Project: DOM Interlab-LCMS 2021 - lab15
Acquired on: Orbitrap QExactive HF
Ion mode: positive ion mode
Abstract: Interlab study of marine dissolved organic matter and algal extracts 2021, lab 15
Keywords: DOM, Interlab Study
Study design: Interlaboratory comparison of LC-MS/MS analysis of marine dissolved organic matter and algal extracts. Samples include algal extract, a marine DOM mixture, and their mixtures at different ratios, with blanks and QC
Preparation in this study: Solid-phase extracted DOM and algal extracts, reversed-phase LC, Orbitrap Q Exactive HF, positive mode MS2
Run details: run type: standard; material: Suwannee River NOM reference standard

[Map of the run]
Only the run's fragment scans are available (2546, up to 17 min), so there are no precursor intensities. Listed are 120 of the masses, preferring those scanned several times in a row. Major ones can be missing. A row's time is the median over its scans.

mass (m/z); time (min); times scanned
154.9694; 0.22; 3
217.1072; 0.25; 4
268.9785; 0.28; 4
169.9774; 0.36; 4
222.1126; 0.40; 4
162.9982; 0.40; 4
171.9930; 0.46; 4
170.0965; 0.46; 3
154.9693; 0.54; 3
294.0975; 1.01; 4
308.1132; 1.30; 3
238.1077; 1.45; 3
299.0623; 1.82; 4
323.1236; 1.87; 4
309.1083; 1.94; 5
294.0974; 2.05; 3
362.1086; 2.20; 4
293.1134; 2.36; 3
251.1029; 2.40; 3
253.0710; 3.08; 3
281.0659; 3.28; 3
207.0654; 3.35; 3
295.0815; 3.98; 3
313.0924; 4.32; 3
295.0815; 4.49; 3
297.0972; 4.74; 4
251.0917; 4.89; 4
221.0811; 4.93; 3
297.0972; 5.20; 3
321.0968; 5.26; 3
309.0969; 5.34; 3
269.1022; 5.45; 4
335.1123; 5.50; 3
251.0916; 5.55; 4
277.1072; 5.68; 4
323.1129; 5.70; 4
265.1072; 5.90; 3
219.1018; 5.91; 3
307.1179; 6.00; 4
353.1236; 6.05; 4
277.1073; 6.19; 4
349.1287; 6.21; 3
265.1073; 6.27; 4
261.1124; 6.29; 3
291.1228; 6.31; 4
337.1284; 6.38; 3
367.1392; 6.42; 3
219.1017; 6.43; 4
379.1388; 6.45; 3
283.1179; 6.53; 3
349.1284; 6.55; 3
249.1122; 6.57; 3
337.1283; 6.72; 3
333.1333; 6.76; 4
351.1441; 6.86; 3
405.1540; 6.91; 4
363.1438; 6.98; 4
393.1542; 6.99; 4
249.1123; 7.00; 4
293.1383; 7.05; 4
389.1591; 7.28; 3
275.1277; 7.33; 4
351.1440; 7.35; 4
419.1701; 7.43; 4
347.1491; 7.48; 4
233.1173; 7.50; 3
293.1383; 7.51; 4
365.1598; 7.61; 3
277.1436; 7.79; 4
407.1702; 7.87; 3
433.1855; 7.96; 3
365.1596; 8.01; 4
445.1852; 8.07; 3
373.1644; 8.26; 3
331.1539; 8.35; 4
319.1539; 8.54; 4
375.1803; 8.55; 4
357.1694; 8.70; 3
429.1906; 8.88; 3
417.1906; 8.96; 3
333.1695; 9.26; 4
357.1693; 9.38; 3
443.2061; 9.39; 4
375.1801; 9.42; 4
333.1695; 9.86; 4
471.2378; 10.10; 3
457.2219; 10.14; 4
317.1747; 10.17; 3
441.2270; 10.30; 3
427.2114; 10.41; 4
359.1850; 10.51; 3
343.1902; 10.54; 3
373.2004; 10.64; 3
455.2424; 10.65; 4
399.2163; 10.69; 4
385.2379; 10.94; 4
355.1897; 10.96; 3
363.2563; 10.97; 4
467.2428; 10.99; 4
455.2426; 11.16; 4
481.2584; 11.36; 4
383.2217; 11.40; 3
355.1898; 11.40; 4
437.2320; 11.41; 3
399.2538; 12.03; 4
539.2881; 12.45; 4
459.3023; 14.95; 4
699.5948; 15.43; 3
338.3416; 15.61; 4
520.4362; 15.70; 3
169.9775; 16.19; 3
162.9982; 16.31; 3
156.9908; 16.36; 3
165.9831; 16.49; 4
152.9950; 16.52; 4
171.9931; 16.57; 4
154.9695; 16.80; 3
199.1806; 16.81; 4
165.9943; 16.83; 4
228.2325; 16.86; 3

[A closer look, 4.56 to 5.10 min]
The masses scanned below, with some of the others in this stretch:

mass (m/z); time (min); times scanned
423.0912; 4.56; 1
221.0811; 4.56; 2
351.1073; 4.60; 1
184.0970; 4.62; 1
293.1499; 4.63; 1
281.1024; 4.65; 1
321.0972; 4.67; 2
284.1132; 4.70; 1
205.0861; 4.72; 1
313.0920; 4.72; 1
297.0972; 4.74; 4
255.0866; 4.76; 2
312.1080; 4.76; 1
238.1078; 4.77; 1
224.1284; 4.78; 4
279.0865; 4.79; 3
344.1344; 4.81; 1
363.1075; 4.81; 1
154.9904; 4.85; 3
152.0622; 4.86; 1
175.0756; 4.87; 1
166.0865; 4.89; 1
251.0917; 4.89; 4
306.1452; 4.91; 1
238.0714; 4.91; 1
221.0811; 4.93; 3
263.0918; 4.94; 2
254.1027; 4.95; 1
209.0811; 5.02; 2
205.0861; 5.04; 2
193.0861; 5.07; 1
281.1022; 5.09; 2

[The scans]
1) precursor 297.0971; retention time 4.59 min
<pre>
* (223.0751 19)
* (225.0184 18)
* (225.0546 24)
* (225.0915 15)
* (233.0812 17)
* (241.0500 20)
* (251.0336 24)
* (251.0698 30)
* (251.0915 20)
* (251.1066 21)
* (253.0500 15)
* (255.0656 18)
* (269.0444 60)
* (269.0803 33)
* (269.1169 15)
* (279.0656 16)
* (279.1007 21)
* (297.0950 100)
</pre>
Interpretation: Losses from the precursor: CH2O2 + H2O to 233.0812.

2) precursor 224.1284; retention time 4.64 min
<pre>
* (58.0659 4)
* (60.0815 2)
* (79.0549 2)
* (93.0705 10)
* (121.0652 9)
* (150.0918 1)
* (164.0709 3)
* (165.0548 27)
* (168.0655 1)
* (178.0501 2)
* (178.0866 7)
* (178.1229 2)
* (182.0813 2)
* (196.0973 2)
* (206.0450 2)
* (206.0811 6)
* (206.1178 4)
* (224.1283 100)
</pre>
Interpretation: The ion is C12H18NO3+. Confidence 1.00.

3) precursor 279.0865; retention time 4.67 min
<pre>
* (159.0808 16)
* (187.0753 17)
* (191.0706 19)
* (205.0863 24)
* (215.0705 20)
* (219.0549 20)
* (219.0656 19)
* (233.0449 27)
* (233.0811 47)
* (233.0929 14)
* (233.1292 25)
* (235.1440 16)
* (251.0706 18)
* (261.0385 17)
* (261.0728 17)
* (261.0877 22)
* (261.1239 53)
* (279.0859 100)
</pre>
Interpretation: The ion is C14H15O6+. Confidence 0.99.

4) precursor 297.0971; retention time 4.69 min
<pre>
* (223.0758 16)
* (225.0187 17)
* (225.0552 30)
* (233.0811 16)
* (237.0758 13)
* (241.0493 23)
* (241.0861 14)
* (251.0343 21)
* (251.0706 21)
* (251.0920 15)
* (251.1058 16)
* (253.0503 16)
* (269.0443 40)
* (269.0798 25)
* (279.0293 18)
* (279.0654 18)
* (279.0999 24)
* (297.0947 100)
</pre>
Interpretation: Losses from the precursor: CH2O2 to 251.0920, C2H4O2 to 237.0758, CH2O2 + H2O to 233.0811.

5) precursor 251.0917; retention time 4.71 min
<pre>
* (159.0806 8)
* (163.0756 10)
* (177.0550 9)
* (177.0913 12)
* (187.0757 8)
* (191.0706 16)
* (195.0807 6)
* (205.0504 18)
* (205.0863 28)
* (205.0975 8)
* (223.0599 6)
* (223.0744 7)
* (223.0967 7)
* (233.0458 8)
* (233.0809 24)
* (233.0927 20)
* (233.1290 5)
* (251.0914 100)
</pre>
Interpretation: [M+H]+ of C13H14O5; a weak lead is Citrinin, CC1=C2C(=COC(C)C2C)C(=O)C(C(=O)O)=C1O or something close to it. Confidence 0.54.
Ranked candidates for C13H14O5 [M+H]+:
  Citrinin, CC1=C2C(=COC(C)C2C)C(=O)C(C(=O)O)=C1O, p=0.13
  other, p=0.87

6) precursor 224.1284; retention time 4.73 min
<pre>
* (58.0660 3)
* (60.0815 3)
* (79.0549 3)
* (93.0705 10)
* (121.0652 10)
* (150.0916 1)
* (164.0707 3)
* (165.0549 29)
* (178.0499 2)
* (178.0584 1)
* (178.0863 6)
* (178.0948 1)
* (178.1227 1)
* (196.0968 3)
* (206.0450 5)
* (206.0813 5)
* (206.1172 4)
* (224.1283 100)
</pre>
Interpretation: The ion is C12H18NO3+. Confidence 1.00.

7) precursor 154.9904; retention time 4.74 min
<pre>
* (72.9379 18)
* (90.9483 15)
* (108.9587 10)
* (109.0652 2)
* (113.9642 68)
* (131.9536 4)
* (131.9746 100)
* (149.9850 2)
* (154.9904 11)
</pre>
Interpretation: Reads as inorganic or metal-containing ion. Confidence 0.80.

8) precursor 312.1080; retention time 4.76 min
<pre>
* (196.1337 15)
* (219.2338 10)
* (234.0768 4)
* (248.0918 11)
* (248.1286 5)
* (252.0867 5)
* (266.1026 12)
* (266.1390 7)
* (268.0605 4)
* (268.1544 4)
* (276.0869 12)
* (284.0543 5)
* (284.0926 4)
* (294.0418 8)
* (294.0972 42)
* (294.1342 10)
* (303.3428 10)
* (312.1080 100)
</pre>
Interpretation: The ion is C14H18NO7+.

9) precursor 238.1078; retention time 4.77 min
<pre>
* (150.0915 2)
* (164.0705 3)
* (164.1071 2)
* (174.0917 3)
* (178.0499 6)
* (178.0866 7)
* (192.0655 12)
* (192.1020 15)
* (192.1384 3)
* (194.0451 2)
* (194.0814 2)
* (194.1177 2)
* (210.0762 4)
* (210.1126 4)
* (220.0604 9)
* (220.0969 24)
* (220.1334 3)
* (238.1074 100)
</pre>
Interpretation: The ion is C12H16NO4+. Confidence 1.00.

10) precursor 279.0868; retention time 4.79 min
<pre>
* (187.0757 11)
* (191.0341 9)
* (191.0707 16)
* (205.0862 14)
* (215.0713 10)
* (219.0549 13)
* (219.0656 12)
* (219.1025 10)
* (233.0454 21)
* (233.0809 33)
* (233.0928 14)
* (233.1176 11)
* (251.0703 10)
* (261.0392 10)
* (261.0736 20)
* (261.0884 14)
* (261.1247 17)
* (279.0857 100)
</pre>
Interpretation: Losses from the precursor: C2H6O to 233.0454, C2H4O2 to 219.0656, CH2O2 + H2O to 215.0713, C2H2O3 to 205.0862.

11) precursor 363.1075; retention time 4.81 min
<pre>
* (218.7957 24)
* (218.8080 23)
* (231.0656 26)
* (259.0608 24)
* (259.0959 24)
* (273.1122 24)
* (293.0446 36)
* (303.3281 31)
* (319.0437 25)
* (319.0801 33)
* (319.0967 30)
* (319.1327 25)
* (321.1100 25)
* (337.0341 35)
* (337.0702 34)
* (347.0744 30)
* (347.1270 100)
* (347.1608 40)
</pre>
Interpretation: Ion formula probably C18H19O8+. Some main peaks are unassigned, so the spectrum may be mixed.

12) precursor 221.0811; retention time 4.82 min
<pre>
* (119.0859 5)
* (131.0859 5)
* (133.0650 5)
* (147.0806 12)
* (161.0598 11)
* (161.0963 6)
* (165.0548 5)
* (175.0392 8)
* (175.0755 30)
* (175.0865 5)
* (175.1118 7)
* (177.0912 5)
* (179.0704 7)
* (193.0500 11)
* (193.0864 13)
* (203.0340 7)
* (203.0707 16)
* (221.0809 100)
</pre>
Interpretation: The ion is C12H13O4+. Confidence 1.00.

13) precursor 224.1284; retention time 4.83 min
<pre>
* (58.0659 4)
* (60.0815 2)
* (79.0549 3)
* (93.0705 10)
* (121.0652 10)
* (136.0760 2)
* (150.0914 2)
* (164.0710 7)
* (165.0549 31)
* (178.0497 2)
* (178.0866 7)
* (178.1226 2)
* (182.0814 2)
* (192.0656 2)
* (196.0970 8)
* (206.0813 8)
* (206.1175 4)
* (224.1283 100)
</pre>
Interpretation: The ion is C12H18NO3+. Confidence 1.00.

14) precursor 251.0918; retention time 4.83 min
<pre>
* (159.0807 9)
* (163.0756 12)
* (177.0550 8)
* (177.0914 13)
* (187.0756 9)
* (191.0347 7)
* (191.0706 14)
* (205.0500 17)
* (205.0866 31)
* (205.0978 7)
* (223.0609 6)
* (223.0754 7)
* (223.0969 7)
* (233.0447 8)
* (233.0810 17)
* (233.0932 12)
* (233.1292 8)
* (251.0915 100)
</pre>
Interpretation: The ion is C13H15O5+. Confidence 1.00.

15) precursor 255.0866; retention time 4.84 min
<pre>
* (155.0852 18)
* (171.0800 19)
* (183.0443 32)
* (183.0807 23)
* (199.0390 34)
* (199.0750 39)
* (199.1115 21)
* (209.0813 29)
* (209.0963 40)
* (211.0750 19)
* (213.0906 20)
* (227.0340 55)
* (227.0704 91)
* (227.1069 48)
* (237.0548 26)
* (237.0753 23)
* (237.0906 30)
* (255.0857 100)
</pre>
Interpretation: Losses from the precursor: CH2O2 to 209.0813.

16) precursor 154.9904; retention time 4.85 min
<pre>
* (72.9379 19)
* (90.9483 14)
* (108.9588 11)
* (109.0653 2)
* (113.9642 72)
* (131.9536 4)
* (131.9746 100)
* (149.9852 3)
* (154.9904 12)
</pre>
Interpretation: Reads as inorganic or metal-containing ion. Confidence 0.80.

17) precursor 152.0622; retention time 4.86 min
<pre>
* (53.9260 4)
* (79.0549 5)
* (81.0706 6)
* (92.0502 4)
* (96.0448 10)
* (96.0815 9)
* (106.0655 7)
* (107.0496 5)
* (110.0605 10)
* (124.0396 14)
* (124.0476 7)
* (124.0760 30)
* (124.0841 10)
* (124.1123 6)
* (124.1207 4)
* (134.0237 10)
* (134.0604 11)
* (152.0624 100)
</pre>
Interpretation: No annotation.

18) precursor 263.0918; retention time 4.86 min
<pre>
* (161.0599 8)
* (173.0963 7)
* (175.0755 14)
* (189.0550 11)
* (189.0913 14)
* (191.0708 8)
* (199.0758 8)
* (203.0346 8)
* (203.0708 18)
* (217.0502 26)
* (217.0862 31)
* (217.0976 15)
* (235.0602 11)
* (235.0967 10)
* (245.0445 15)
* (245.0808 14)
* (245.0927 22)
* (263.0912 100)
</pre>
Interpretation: The ion is C14H15O5+. Confidence 1.00.

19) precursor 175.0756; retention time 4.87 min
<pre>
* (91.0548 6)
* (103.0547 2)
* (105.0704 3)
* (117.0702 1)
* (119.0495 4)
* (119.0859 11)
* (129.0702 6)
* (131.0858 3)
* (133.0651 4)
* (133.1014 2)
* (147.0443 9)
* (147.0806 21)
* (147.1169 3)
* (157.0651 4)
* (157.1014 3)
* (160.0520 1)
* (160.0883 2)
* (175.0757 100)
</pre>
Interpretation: The ion is C11H11O2+. Confidence 1.00.

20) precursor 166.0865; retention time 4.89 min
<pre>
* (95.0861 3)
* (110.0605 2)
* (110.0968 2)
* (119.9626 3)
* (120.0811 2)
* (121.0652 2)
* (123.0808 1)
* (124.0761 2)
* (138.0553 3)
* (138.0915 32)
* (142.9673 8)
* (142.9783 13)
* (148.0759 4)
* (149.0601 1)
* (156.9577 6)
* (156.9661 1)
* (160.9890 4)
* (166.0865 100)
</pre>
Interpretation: Likely formula C9H11NO2 ([M+H]+, ion C9H12NO2+). Confidence 0.82.

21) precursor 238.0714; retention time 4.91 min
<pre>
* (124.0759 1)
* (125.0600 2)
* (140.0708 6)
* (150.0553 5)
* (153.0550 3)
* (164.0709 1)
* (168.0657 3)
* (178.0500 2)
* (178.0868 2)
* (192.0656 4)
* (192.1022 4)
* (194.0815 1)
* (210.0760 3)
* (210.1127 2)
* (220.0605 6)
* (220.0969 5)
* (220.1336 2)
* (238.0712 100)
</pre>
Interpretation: Likely formula C11H11NO5 ([M+H]+, ion C11H12NO5+). Confidence 0.83.

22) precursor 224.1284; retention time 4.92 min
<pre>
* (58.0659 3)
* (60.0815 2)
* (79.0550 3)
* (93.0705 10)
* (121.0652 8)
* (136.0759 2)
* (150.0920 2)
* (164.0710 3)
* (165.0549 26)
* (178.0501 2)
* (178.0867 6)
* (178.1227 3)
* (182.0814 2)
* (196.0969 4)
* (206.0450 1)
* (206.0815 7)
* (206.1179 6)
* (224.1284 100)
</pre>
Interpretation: The ion is C12H18NO3+. Confidence 1.00.

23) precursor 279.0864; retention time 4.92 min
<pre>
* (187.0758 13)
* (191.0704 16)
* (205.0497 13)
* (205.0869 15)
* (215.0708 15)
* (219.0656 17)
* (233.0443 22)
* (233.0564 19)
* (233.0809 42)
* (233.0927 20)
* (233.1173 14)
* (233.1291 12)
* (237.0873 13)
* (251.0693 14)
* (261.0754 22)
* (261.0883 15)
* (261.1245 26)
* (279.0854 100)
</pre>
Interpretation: Losses from the precursor: CH2O2 to 233.0809, C2H4O2 to 219.0656, CH2O2 + H2O to 215.0708, C2H2O3 to 205.0869.

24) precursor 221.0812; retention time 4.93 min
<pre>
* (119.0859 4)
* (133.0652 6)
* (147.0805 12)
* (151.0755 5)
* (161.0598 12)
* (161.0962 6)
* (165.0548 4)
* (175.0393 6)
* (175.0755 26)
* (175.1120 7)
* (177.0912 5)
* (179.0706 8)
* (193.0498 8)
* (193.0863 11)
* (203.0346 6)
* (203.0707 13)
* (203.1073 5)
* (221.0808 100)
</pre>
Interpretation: The ion is C12H13O4+. Confidence 1.00.

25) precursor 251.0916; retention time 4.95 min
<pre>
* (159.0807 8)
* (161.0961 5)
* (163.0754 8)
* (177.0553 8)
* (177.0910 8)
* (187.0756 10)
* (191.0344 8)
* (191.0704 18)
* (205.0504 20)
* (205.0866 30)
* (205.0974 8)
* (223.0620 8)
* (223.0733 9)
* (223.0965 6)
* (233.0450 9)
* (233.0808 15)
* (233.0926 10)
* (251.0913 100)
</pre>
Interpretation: [M+H]+ of C13H14O5; a weak lead is Citrinin, CC1=C2C(=COC(C)C2C)C(=O)C(C(=O)O)=C1O or something close to it. Confidence 0.55.
Ranked candidates for C13H14O5 [M+H]+:
  Citrinin, CC1=C2C(=COC(C)C2C)C(=O)C(C(=O)O)=C1O, p=0.13
  other, p=0.87

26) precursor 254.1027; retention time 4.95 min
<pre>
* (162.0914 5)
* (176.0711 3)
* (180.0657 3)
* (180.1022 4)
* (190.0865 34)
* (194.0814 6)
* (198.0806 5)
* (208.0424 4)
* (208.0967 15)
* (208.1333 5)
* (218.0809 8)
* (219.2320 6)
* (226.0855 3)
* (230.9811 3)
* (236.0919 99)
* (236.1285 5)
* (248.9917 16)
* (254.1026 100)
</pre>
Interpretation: Likely formula C12H15NO5 ([M+H]+, ion C12H16NO5+). Confidence 0.81.

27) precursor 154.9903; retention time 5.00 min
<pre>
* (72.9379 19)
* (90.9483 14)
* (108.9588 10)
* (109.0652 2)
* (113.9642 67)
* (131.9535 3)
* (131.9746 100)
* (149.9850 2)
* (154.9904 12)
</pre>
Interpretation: Reads as inorganic or metal-containing ion. Confidence 0.80.

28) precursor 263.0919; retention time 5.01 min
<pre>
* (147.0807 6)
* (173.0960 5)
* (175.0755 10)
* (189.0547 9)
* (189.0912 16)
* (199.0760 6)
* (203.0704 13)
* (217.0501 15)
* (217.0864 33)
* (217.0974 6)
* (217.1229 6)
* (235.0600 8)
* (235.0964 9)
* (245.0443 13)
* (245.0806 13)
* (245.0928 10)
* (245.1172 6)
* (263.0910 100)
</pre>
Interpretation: The ion is C14H15O5+. Confidence 1.00.

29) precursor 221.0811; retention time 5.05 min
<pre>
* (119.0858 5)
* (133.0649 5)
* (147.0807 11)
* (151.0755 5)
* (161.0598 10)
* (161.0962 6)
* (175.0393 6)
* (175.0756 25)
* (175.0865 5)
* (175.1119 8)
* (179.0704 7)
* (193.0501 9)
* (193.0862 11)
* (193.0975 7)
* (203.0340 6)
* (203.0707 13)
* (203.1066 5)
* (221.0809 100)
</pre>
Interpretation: The ion is C12H13O4+. Confidence 1.00.

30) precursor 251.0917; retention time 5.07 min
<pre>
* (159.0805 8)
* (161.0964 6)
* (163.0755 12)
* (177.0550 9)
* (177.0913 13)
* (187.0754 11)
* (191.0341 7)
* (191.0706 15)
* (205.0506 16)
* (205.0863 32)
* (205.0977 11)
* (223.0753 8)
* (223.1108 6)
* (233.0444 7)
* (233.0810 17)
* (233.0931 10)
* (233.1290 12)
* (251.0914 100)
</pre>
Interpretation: The ion is C13H15O5+. Confidence 1.00.

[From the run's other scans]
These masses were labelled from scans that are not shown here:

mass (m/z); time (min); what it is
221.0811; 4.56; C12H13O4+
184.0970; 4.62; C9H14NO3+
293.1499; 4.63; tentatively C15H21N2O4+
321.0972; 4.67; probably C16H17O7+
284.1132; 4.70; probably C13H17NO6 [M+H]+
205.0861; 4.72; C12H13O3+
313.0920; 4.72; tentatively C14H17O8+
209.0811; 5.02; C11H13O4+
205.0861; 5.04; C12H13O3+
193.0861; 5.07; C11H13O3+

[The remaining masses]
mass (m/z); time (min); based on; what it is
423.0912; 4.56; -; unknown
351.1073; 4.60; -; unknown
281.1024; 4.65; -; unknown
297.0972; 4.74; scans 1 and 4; unknown
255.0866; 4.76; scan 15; unknown
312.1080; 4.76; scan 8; probably C14H18NO7+
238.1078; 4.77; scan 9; C12H16NO4+
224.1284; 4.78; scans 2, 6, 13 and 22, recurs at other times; C12H18NO3+ (perhaps background, or a peak's tail)
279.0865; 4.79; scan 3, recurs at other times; C14H15O6+ (perhaps background, or a peak's tail)
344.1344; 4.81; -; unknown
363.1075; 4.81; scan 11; tentatively C18H19O8+ (the spectrum may be mixed)
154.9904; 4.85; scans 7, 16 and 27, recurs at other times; probably an inorganic or metal-containing ion (perhaps background, or a peak's tail)
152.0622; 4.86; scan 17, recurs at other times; unknown (perhaps background, or a peak's tail)
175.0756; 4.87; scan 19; C11H11O2+
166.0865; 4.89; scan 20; probably C9H11NO2 [M+H]+
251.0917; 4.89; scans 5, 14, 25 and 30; tentatively Citrinin or an isomer, C13H14O5 [M+H]+
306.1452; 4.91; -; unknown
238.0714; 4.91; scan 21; probably C11H11NO5 [M+H]+
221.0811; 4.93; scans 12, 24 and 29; C12H13O4+
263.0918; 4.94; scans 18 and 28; C14H15O5+
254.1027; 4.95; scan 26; probably C12H15NO5 [M+H]+
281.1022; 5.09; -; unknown